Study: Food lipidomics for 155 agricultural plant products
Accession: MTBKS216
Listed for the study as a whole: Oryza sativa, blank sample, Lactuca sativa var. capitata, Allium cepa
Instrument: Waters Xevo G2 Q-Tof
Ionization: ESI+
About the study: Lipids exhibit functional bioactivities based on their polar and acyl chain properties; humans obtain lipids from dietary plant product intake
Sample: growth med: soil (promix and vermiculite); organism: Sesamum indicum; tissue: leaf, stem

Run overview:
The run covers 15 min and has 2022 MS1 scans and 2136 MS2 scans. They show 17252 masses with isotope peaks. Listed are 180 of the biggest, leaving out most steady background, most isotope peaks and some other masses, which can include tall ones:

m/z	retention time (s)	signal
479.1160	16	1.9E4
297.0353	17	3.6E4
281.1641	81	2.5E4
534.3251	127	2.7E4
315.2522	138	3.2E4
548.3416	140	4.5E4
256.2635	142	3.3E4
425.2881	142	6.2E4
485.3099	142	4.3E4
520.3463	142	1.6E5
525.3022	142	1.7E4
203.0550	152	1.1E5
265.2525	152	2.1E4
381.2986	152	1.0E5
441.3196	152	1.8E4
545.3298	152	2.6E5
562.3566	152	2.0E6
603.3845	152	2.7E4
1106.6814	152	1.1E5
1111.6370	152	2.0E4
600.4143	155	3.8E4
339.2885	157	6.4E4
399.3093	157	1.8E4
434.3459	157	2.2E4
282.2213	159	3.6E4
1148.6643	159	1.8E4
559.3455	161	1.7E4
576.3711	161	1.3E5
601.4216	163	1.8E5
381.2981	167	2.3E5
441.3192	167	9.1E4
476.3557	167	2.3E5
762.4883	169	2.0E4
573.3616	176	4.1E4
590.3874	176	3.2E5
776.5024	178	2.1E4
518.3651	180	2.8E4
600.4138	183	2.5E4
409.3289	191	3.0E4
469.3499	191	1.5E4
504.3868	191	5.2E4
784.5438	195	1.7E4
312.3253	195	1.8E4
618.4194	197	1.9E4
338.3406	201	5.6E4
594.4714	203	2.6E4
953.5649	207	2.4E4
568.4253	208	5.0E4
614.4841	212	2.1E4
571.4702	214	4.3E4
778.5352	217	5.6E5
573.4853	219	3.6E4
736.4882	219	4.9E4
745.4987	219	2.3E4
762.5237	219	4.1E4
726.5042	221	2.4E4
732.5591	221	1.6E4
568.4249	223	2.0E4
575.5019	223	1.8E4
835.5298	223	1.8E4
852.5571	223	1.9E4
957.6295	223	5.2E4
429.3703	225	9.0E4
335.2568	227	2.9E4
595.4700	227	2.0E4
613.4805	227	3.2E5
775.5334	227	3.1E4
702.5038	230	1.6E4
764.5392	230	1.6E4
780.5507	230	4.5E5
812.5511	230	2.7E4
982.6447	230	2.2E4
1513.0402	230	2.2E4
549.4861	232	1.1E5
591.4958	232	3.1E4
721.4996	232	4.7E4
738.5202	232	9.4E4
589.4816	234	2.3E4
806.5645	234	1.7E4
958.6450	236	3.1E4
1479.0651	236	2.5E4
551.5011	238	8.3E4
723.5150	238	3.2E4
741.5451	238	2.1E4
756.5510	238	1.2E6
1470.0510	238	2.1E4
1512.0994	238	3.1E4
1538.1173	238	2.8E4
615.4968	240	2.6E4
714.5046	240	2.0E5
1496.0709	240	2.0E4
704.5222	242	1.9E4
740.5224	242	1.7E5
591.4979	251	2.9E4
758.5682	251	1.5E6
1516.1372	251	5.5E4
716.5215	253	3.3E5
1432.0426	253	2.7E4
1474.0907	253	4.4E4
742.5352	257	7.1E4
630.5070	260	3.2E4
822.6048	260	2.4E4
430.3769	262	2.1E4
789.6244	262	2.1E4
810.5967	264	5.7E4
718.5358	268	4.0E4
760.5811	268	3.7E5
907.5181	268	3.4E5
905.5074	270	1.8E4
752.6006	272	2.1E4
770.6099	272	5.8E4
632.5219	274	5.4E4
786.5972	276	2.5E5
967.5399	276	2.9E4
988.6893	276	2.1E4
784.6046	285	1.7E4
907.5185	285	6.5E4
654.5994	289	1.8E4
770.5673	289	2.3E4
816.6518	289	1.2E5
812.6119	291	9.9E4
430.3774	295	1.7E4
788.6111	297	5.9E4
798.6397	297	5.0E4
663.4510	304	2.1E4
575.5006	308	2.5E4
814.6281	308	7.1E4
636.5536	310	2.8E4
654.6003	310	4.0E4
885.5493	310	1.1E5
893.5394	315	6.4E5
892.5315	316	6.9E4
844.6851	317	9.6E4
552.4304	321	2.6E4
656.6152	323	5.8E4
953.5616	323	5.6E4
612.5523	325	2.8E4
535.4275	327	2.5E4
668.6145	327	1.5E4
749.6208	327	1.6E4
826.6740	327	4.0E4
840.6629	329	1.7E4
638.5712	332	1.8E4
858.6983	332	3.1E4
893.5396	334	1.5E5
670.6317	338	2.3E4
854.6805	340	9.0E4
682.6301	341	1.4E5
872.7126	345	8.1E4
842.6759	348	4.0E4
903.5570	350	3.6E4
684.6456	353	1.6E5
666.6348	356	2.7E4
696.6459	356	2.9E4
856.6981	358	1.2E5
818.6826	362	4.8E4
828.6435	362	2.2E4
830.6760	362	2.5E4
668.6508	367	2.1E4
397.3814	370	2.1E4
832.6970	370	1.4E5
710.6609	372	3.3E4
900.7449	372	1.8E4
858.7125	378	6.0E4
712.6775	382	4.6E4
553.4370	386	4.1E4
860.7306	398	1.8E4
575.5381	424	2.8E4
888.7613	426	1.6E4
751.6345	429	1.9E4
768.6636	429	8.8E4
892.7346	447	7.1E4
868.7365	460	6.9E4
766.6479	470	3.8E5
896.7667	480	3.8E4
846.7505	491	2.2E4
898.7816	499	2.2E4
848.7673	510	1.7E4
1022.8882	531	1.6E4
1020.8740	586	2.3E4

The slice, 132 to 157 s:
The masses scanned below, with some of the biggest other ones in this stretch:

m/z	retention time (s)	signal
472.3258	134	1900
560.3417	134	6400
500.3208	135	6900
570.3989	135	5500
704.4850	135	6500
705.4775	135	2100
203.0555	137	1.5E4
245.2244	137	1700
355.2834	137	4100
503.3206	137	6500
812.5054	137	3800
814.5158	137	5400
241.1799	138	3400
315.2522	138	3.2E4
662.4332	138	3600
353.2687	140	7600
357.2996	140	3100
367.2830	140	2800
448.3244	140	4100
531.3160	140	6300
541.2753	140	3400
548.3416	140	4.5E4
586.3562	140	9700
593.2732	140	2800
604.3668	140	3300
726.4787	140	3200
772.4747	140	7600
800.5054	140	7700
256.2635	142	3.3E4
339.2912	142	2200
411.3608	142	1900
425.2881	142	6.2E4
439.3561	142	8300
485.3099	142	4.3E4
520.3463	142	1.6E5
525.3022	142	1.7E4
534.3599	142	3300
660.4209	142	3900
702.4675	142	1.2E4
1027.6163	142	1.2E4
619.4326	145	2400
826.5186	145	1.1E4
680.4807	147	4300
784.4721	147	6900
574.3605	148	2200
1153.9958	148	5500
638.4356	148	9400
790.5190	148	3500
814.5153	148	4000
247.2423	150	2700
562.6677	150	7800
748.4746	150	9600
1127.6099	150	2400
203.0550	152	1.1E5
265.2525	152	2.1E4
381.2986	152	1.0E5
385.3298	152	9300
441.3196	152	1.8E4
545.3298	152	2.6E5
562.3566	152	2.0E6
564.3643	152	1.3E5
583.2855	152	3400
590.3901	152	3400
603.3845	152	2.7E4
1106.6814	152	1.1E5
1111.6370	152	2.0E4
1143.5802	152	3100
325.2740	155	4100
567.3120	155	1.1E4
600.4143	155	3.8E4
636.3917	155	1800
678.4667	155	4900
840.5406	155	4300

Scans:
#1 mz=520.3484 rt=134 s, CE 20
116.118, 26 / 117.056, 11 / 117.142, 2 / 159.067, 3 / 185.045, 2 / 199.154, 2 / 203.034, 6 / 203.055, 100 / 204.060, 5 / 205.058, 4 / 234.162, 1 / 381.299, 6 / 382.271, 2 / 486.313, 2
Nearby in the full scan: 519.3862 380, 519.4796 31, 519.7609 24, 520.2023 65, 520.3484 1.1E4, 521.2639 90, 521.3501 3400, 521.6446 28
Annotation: Best ion formula, uncertain: C26H50NO9+. Estimated probability 0.66.
Annotated peaks: 203.034 C11H7O4+; 203.055 C8H11O6+; 381.299 C23H41O4+

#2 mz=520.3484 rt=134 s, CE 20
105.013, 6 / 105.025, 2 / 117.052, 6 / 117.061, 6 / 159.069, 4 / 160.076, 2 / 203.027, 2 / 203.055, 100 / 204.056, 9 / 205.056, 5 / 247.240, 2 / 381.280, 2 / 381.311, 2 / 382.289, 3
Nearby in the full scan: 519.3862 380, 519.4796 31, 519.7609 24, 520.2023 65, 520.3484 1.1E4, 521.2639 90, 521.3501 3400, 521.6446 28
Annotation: Best ion formula, uncertain: C26H50NO9+. Estimated probability 0.66.
Annotated peaks: 203.055 C8H11O6+

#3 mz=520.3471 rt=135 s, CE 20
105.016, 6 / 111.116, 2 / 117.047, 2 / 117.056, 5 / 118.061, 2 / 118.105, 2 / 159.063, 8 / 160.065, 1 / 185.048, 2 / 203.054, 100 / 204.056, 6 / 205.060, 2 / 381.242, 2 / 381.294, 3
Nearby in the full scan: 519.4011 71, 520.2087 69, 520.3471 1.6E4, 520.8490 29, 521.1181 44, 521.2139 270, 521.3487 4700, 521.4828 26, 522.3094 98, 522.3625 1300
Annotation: Best ion formula, uncertain: C26H50NO9+. Estimated probability 0.66.
Annotated peaks: 117.056 C5H9O3+; 203.054 C8H11O6+

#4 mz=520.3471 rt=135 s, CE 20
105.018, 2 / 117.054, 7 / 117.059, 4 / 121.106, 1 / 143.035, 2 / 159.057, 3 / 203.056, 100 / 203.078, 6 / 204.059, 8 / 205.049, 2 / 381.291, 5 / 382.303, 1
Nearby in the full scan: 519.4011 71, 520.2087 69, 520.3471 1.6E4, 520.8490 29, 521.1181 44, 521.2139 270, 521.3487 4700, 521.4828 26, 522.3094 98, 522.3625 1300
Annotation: Best ion formula, uncertain: C26H50NO9+. Estimated probability 0.66.
Annotated peaks: 117.054 C5H9O3+; 203.056 C8H11O6+

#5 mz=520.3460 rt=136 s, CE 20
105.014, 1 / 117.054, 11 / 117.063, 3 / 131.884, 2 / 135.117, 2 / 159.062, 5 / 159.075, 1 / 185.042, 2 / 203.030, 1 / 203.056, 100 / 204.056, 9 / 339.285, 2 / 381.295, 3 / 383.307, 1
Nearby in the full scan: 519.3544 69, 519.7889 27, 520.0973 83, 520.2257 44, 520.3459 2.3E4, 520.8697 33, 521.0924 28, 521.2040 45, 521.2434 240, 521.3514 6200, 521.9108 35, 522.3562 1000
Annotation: Best ion formula, uncertain: C26H50NO9+. Estimated probability 0.66.
Annotated peaks: 117.054 C5H9O3+; 203.056 C8H11O6+

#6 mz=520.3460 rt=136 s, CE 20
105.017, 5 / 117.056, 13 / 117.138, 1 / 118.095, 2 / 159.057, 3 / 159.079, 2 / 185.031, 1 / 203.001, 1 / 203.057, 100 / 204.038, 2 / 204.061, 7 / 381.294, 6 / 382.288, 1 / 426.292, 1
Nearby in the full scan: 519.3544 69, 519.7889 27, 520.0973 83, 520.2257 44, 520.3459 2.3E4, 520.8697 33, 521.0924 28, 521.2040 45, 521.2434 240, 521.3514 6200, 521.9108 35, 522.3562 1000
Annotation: Best ion formula, uncertain: C26H50NO9+. Estimated probability 0.66.
Annotated peaks: 105.017 C3H5O4+; 117.056 C5H9O3+

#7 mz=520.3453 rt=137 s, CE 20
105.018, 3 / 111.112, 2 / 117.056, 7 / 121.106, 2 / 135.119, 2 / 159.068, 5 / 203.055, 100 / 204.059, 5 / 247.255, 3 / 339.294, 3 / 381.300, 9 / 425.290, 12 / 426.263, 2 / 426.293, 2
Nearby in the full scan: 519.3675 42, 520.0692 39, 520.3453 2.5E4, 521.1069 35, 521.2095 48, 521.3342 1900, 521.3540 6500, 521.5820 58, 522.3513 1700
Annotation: Best ion formula, uncertain: C26H50NO9+. Estimated probability 0.66.
Annotated peaks: 117.056 C5H9O3+; 203.055 C8H11O6+; 381.300 C23H41O4+; 425.290 C24H41O6+

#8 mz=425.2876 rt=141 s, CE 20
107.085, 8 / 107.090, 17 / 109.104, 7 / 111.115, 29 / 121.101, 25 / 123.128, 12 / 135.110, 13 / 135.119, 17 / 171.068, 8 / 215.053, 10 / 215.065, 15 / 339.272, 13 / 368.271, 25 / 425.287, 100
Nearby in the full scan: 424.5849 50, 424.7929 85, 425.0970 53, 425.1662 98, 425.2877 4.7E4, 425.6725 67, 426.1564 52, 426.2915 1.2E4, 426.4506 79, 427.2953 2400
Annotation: Comes out with scan 7, which has this ion among its fragments, so it may be a piece broken off in the ion source. From this scan alone: Best ion formula, uncertain: C24H41O6+. A better scan would help confirm this.

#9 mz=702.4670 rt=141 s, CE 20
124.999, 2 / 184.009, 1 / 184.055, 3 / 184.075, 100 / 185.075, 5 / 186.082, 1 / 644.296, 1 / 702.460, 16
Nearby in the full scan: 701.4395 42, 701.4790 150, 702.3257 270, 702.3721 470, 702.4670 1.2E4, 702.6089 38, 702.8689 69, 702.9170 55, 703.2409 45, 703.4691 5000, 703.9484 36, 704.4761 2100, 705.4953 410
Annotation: Likely the lipid PS O-31:3 (C37H68NO9P, [M+H]+). Estimated probability 0.72.

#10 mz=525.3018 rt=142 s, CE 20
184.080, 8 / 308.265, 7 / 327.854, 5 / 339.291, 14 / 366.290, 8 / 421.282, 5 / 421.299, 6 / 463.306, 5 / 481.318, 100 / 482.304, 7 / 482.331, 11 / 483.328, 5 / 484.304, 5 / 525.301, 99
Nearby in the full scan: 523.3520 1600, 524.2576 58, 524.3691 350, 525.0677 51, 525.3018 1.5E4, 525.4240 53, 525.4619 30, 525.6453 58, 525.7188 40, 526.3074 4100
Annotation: Elutes with scan 1, and together they fit one molecule, C26H46O9, as [M+NH4]+ there and [M+Na]+ here. That would make the ion C26H46NaO9+.
Annotated peaks: 421.282 C21H41O8+; 421.299 C25H41O5+; 463.306 C25H44NaO6+ loss of CH2O3; 481.318 C25H46NaO7+ loss of CO2; 525.301 precursor

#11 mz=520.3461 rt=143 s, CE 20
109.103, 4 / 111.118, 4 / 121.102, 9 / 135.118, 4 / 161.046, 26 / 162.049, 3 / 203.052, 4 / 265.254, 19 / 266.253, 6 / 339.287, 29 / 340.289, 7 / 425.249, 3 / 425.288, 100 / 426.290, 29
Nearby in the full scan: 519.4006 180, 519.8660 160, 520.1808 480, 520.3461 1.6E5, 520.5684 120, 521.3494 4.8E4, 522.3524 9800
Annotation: Appears at about the same time as scan 10, and the two masses fit one molecule, C26H46O9, as [M+Na]+ there and [M+NH4]+ here. That would make the ion C26H50NO9+.
Annotated peaks: 121.102 C9H13+; 161.046 C6H9O5+; 265.254 C18H33O+; 339.287 C21H39O3+; 425.288 C24H41O6+

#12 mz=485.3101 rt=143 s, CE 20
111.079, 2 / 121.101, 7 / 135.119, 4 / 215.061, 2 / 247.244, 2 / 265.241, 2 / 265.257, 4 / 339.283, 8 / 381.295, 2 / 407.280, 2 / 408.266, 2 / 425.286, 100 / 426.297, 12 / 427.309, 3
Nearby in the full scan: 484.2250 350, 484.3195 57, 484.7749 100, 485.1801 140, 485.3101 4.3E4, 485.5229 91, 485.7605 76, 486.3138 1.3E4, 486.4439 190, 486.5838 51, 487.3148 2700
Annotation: Best ion formula, uncertain: C26H45O8+.
Annotated peaks: 121.101 C9H13+; 425.286 C24H41O6+ loss of C2H4O2

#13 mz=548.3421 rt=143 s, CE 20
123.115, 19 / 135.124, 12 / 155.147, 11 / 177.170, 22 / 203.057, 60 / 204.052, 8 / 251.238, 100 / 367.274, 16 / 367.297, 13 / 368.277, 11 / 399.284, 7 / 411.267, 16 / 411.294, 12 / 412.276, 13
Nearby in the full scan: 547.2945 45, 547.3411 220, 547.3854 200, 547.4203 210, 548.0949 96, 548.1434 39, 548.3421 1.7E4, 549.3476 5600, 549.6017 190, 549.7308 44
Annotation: Losses from the precursor: C6H12O6 to 368.277.

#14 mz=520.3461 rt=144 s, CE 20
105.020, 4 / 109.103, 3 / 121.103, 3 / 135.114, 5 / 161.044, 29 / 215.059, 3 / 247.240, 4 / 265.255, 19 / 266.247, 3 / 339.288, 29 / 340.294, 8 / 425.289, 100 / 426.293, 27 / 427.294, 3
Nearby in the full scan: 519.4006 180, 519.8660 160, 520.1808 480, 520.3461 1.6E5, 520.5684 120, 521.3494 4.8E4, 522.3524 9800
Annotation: Comes out with scan 10, and together they fit one molecule, C26H46O9, as [M+Na]+ there and [M+NH4]+ here. So this ion is probably C26H50NO9+.
Annotated peaks: 105.020 C3H5O4+; 161.044 C6H9O5+; 247.240 C18H31+; 265.255 C18H33O+; 339.288 C21H39O3+; 425.289 C24H41O6+

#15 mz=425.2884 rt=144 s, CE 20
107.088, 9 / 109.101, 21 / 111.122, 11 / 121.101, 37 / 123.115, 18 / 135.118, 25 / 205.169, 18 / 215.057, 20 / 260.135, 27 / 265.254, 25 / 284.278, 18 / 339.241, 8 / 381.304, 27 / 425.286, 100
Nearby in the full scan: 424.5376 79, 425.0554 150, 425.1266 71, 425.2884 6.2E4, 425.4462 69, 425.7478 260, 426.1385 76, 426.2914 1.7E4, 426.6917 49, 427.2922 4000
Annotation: Elutes with scan 7, which has this ion among its fragments, so it may be a piece broken off in the ion source. Without that clue: Best ion formula, uncertain: C24H41O6+. A better scan would help confirm this. Estimated probability 0.81.
Annotated peaks: 109.101 C8H13+; 121.101 C9H13+; 123.115 C9H15+; 135.118 C10H15+; 215.057 C9H11O6+; 265.254 C18H33O+; 381.304 C23H41O4+ loss of CO2; 425.286 precursor

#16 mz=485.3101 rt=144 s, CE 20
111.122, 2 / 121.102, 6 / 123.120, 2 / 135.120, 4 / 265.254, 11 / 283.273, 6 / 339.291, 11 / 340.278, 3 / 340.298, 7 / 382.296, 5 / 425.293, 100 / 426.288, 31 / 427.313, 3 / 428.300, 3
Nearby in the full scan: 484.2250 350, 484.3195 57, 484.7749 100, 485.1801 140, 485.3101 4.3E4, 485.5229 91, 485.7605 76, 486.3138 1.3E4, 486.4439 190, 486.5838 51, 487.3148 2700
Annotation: Best ion formula, uncertain: C26H45O8+.
Annotated peaks: 121.102 C9H13+; 265.254 C18H33O+; 339.291 C21H39O3+; 425.293 C24H41O6+ loss of C2H4O2

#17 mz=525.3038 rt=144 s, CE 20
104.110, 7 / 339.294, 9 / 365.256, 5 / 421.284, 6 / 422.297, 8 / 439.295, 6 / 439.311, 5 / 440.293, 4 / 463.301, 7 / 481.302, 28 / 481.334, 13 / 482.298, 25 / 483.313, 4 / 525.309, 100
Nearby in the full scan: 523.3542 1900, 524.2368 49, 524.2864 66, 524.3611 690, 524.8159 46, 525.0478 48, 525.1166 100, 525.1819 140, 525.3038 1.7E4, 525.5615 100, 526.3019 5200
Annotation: Elutes with scan 1, and together they fit one molecule, C26H46O9, as [M+NH4]+ there and [M+Na]+ here. That would make the ion C26H46NaO9+.

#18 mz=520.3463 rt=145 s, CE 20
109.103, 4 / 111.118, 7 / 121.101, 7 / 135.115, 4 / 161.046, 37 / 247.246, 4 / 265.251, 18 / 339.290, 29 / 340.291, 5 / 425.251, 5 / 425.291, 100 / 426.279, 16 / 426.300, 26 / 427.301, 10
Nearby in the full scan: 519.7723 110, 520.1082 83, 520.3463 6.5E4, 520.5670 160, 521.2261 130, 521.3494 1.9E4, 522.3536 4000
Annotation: Elutes with scan 10, and together they fit one molecule, C26H46O9, as [M+Na]+ there and [M+NH4]+ here. That would make the ion C26H50NO9+.
Annotated peaks: 111.118 C8H15+; 121.101 C9H13+; 161.046 C6H9O5+; 265.251 C18H33O+; 339.290 C21H39O3+; 425.251 C23H37O7+; 425.291 C24H41O6+

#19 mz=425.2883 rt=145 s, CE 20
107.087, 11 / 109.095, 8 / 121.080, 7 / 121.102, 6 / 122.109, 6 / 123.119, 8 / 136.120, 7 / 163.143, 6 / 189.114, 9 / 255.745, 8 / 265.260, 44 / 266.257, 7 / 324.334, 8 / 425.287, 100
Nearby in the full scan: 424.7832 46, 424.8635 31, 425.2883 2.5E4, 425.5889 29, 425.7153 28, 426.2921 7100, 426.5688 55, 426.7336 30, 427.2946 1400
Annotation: Comes out with scan 7, which has this ion among its fragments, so it may be a piece formed before the scan. Without that clue: Best ion formula, uncertain: C24H41O6+. A better scan would help confirm this.

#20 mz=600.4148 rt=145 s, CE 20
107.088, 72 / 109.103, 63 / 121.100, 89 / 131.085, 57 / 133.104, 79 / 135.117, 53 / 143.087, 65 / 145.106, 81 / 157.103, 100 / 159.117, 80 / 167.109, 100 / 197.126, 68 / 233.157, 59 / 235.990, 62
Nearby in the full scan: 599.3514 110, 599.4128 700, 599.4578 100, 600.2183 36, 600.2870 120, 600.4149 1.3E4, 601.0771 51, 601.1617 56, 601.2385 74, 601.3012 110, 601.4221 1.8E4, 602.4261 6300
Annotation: Small ions: 109.103 C8H13+.

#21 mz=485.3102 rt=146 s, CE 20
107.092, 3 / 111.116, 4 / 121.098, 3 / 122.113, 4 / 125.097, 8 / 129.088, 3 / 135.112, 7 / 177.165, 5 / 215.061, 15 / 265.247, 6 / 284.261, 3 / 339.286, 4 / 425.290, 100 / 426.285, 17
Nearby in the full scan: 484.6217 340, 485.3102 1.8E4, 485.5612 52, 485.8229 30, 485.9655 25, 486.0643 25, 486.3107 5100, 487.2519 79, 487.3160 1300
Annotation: Best ion formula, uncertain: C26H45O8+.
Annotated peaks: 125.097 C8H13O+; 177.165 C13H21+; 425.290 C24H41O6+ loss of C2H4O2

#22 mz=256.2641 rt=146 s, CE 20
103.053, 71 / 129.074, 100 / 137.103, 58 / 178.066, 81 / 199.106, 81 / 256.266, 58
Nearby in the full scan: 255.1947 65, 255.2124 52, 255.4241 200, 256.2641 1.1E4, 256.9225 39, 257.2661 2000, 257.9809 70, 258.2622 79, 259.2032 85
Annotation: Best ion formula, uncertain: C16H34NO+. A better scan would help confirm this. Some main peaks are unassigned, so the spectrum may be mixed.

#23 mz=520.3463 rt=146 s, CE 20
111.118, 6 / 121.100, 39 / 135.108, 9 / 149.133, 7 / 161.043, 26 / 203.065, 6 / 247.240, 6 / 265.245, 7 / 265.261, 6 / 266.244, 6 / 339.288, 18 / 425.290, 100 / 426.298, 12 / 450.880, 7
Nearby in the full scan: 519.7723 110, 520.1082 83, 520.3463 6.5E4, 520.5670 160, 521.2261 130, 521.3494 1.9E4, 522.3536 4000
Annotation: Elutes with scan 10, and together they fit one molecule, C26H46O9, as [M+Na]+ there and [M+NH4]+ here. So this ion is probably C26H50NO9+.
Annotated peaks: 111.118 C8H15+; 121.100 C9H13+; 149.133 C11H17+; 161.043 C6H9O5+; 247.240 C18H31+; 339.288 C21H39O3+; 425.290 C24H41O6+

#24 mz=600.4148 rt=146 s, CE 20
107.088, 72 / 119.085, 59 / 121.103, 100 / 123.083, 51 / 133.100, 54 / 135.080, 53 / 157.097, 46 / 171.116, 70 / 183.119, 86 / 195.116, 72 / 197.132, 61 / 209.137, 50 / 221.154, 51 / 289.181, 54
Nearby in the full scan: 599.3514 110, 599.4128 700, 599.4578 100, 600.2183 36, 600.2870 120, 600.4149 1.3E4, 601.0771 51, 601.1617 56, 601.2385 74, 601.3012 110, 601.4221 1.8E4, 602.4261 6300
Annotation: Small ions: 121.103 C9H13+.

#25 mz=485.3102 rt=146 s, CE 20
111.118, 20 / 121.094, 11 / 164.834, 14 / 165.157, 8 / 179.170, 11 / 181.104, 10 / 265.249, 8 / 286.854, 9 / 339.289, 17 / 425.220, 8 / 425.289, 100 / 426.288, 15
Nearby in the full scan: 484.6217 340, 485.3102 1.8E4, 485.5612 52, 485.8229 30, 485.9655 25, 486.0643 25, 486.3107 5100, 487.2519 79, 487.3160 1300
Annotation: Losses from the precursor: C2H4O2 to 425.289. Small ions: 111.118 C8H15+.

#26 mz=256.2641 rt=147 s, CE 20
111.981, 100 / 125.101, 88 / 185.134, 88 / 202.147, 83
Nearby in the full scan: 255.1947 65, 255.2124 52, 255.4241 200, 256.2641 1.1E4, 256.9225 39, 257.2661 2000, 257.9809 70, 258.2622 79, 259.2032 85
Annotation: Best ion formula, uncertain: C16H34NO+. Some main peaks are unassigned, so the spectrum may be mixed.

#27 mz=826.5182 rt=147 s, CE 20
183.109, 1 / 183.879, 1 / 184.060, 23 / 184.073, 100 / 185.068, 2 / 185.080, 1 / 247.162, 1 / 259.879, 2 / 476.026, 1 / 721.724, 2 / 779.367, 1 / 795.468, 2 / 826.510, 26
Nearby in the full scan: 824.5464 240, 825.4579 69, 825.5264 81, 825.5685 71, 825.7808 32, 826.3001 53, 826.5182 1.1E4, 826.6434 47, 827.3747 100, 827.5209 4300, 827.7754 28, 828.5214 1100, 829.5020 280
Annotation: Best ion formula, uncertain: C44H77NO11P+. Estimated probability 0.51.
Annotated peaks: 184.060 C8H10NO4+; 184.073 C5H15NO4P+

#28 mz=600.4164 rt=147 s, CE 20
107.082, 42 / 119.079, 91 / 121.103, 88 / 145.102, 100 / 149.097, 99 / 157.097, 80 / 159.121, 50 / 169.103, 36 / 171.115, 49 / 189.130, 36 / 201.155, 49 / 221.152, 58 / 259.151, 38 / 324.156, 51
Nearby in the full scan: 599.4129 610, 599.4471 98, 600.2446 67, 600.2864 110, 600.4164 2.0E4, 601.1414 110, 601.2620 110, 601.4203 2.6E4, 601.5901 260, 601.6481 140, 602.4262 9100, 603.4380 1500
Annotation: Small ions: 121.103 C9H13+.

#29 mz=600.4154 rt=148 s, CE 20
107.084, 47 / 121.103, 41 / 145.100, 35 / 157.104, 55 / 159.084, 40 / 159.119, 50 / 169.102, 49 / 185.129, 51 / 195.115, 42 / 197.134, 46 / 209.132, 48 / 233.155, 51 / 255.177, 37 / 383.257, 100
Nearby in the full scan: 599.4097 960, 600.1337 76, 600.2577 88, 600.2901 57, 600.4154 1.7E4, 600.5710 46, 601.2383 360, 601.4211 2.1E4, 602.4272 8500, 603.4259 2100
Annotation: Small ions: 121.103 C9H13+.

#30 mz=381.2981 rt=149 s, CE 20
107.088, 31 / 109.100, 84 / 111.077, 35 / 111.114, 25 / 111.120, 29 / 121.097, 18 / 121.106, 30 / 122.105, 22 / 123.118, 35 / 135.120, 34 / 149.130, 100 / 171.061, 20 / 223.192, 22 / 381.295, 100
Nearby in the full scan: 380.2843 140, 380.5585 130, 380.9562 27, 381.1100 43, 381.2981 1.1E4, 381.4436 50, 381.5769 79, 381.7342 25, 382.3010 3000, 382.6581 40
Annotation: Small ions: 123.118 C9H15+.

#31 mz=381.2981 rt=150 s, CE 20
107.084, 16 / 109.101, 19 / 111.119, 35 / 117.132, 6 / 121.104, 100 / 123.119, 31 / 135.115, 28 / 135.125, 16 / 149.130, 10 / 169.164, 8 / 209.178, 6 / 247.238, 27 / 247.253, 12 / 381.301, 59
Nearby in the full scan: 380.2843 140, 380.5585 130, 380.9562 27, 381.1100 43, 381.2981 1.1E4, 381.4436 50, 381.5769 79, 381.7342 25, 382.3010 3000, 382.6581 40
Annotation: Best ion formula, uncertain: C23H41O4+. A better scan would help confirm this. Some main peaks are unassigned, so the spectrum may be mixed.

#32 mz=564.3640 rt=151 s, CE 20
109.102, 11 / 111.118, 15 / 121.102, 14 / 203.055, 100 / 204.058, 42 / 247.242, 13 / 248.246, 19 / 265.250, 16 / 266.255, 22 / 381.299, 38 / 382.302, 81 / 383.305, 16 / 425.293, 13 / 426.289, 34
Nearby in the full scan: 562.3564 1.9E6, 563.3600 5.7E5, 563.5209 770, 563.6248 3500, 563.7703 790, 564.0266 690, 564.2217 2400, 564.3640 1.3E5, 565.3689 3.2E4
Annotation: Best ion formula, uncertain: C28H52NO10+. The selected precursor is its M+2 isotope peak. Estimated probability 0.87.

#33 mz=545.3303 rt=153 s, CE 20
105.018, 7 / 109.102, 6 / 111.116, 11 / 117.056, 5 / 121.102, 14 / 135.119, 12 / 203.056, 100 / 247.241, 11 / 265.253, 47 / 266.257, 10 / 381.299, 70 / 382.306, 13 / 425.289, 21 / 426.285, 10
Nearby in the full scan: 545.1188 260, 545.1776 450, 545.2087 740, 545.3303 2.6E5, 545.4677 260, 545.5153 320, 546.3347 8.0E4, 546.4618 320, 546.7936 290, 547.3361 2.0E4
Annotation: C28H49O10+; most likely C28H48O10 as [M+H]+. No structure assigned. Estimated probability 0.99.
Annotated peaks: 105.018 C3H5O4+; 109.102 C8H13+; 111.116 C8H15+; 117.056 C5H9O3+; 121.102 C9H13+; 203.056 C8H11O6+; 247.241 C18H31+; 265.253 C18H33O+; 381.299 C23H41O4+; 425.289 C24H41O6+

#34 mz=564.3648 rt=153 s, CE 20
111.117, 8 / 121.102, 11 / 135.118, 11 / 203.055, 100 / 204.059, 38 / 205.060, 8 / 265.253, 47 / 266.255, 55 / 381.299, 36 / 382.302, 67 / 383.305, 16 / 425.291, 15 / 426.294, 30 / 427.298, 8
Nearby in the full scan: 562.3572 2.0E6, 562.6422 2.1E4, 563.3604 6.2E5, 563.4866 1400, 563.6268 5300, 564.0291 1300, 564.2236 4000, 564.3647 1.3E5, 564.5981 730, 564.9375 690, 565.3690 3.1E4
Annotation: C28H52NO10+; most likely C28H48O10 as [M+NH4]+. No structure assigned. The selected precursor is its M+2 isotope peak. Estimated probability 0.85.

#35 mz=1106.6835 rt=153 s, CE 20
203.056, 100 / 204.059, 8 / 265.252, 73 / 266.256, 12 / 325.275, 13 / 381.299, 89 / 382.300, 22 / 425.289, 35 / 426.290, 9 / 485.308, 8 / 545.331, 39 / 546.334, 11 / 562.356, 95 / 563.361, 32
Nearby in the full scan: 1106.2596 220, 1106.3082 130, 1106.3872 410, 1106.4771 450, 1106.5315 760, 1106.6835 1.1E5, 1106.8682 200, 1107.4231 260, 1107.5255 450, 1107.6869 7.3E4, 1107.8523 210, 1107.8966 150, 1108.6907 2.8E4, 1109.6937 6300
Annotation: Comes out with scan 33, and the two masses fit one molecule, C28H48O10, as [M+H]+ there and [2M+NH4]+ here. So this ion is probably C56H100NO20+.
Annotated peaks: 203.056 C8H11O6+; 265.252 C18H33O+; 325.275 C20H37O3+; 381.299 C23H41O4+

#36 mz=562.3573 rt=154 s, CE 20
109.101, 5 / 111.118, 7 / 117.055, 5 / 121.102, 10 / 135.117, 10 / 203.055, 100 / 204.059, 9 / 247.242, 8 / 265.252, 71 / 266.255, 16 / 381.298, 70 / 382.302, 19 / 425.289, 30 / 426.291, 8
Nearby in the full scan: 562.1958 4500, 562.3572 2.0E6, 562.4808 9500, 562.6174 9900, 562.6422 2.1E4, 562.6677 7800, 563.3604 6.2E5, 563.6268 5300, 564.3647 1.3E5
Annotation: Appears at about the same time as scan 33, and together they fit one molecule, C28H48O10, as [M+H]+ there and [M+NH4]+ here. The ion is then C28H52NO10+.
Annotated peaks: 109.101 C8H13+; 111.118 C8H15+; 117.055 C5H9O3+; 121.102 C9H13+; 135.117 C10H15+; 203.055 C8H11O6+; 247.242 C18H31+; 265.252 C18H33O+; 381.298 C23H41O4+; 425.289 C24H41O6+

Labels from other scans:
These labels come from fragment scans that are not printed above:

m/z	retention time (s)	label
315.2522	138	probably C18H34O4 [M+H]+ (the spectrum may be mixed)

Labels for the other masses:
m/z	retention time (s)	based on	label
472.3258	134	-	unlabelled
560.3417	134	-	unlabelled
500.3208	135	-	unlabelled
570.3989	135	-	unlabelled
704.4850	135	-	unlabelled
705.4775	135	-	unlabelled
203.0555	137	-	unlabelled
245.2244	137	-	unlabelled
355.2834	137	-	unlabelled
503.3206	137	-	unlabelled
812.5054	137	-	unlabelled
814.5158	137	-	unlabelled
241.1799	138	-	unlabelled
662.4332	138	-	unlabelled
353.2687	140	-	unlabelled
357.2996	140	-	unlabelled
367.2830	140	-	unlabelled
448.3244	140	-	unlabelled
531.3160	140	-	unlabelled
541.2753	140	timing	probably [M+K]+ of the molecule that gives 520.3463 (C26H46O9)
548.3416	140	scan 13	unlabelled
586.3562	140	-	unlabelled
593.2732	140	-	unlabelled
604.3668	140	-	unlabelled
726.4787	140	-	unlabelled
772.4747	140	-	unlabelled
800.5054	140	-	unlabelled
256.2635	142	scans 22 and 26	tentatively C16H34NO+ (the spectrum may be mixed)
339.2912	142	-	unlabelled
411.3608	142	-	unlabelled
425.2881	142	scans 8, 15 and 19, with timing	C24H41O6+, probably an in-source fragment of the molecule that gives 485.3099 (tentatively C26H45O8+)
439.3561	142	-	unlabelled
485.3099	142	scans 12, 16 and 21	tentatively C26H45O8+
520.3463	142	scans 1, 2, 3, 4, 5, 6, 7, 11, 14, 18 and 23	probably C26H46O9 [M+NH4]+
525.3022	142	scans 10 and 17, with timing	probably [M+Na]+ of the molecule that gives 520.3463 (C26H46O9)
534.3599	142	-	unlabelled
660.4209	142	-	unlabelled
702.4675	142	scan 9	likely PS O-31:3, C37H68NO9P [M+H]+
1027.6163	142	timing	probably [2M+Na]+ of the molecule that gives 520.3463 (C26H46O9)
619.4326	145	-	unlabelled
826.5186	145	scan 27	tentatively C44H77NO11P+
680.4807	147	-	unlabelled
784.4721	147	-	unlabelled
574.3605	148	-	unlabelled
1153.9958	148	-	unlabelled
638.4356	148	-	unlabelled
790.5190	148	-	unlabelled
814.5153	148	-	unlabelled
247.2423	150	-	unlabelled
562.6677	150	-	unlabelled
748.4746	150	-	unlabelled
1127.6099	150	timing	probably [2M+K]+ of the molecule that gives 562.3566 (C28H48O10)
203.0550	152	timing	probably an in-source fragment of the molecule that gives 562.3566 (C28H48O10)
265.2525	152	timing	probably an in-source fragment of the molecule that gives 562.3566 (C28H48O10)
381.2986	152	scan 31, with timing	C23H41O4+, probably an in-source fragment of the molecule that gives 562.3566 (C28H48O10)
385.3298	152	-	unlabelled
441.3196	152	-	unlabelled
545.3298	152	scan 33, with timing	probably [M+H]+ of the molecule that gives 562.3566 (C28H48O10)
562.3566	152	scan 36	probably C28H48O10 [M+NH4]+
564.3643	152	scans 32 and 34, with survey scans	probably an isotope peak of 562.3566
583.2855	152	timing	probably [M+K]+ of the molecule that gives 562.3566 (C28H48O10)
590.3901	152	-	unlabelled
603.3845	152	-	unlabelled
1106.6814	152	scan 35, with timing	probably [2M+NH4]+ of the molecule that gives 562.3566 (C28H48O10)
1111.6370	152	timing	probably [2M+Na]+ of the molecule that gives 562.3566 (C28H48O10)
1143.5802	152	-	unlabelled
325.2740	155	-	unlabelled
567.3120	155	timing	probably [M+Na]+ of the molecule that gives 562.3566 (C28H48O10)
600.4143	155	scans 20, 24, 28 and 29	unlabelled
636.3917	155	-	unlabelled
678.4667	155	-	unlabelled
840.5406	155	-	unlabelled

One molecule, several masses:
- At 142 s, 4 masses probably come from one molecule, C26H46O9: 520.3463 [M+NH4]+, 525.3022 [M+Na]+, 541.2753 [M+K]+ and 1027.6163 [2M+Na]+.
- At 152 s, 10 masses probably come from one molecule, C28H48O10: 562.3566 [M+NH4]+, 545.3298 [M+H]+, 567.3120 [M+Na]+, 583.2855 [M+K]+, 1111.6370 [2M+Na]+, 1106.6814 [2M+NH4]+, 1127.6099 [2M+K]+, 203.0550 fragment, 265.2525 fragment and 381.2986 fragment.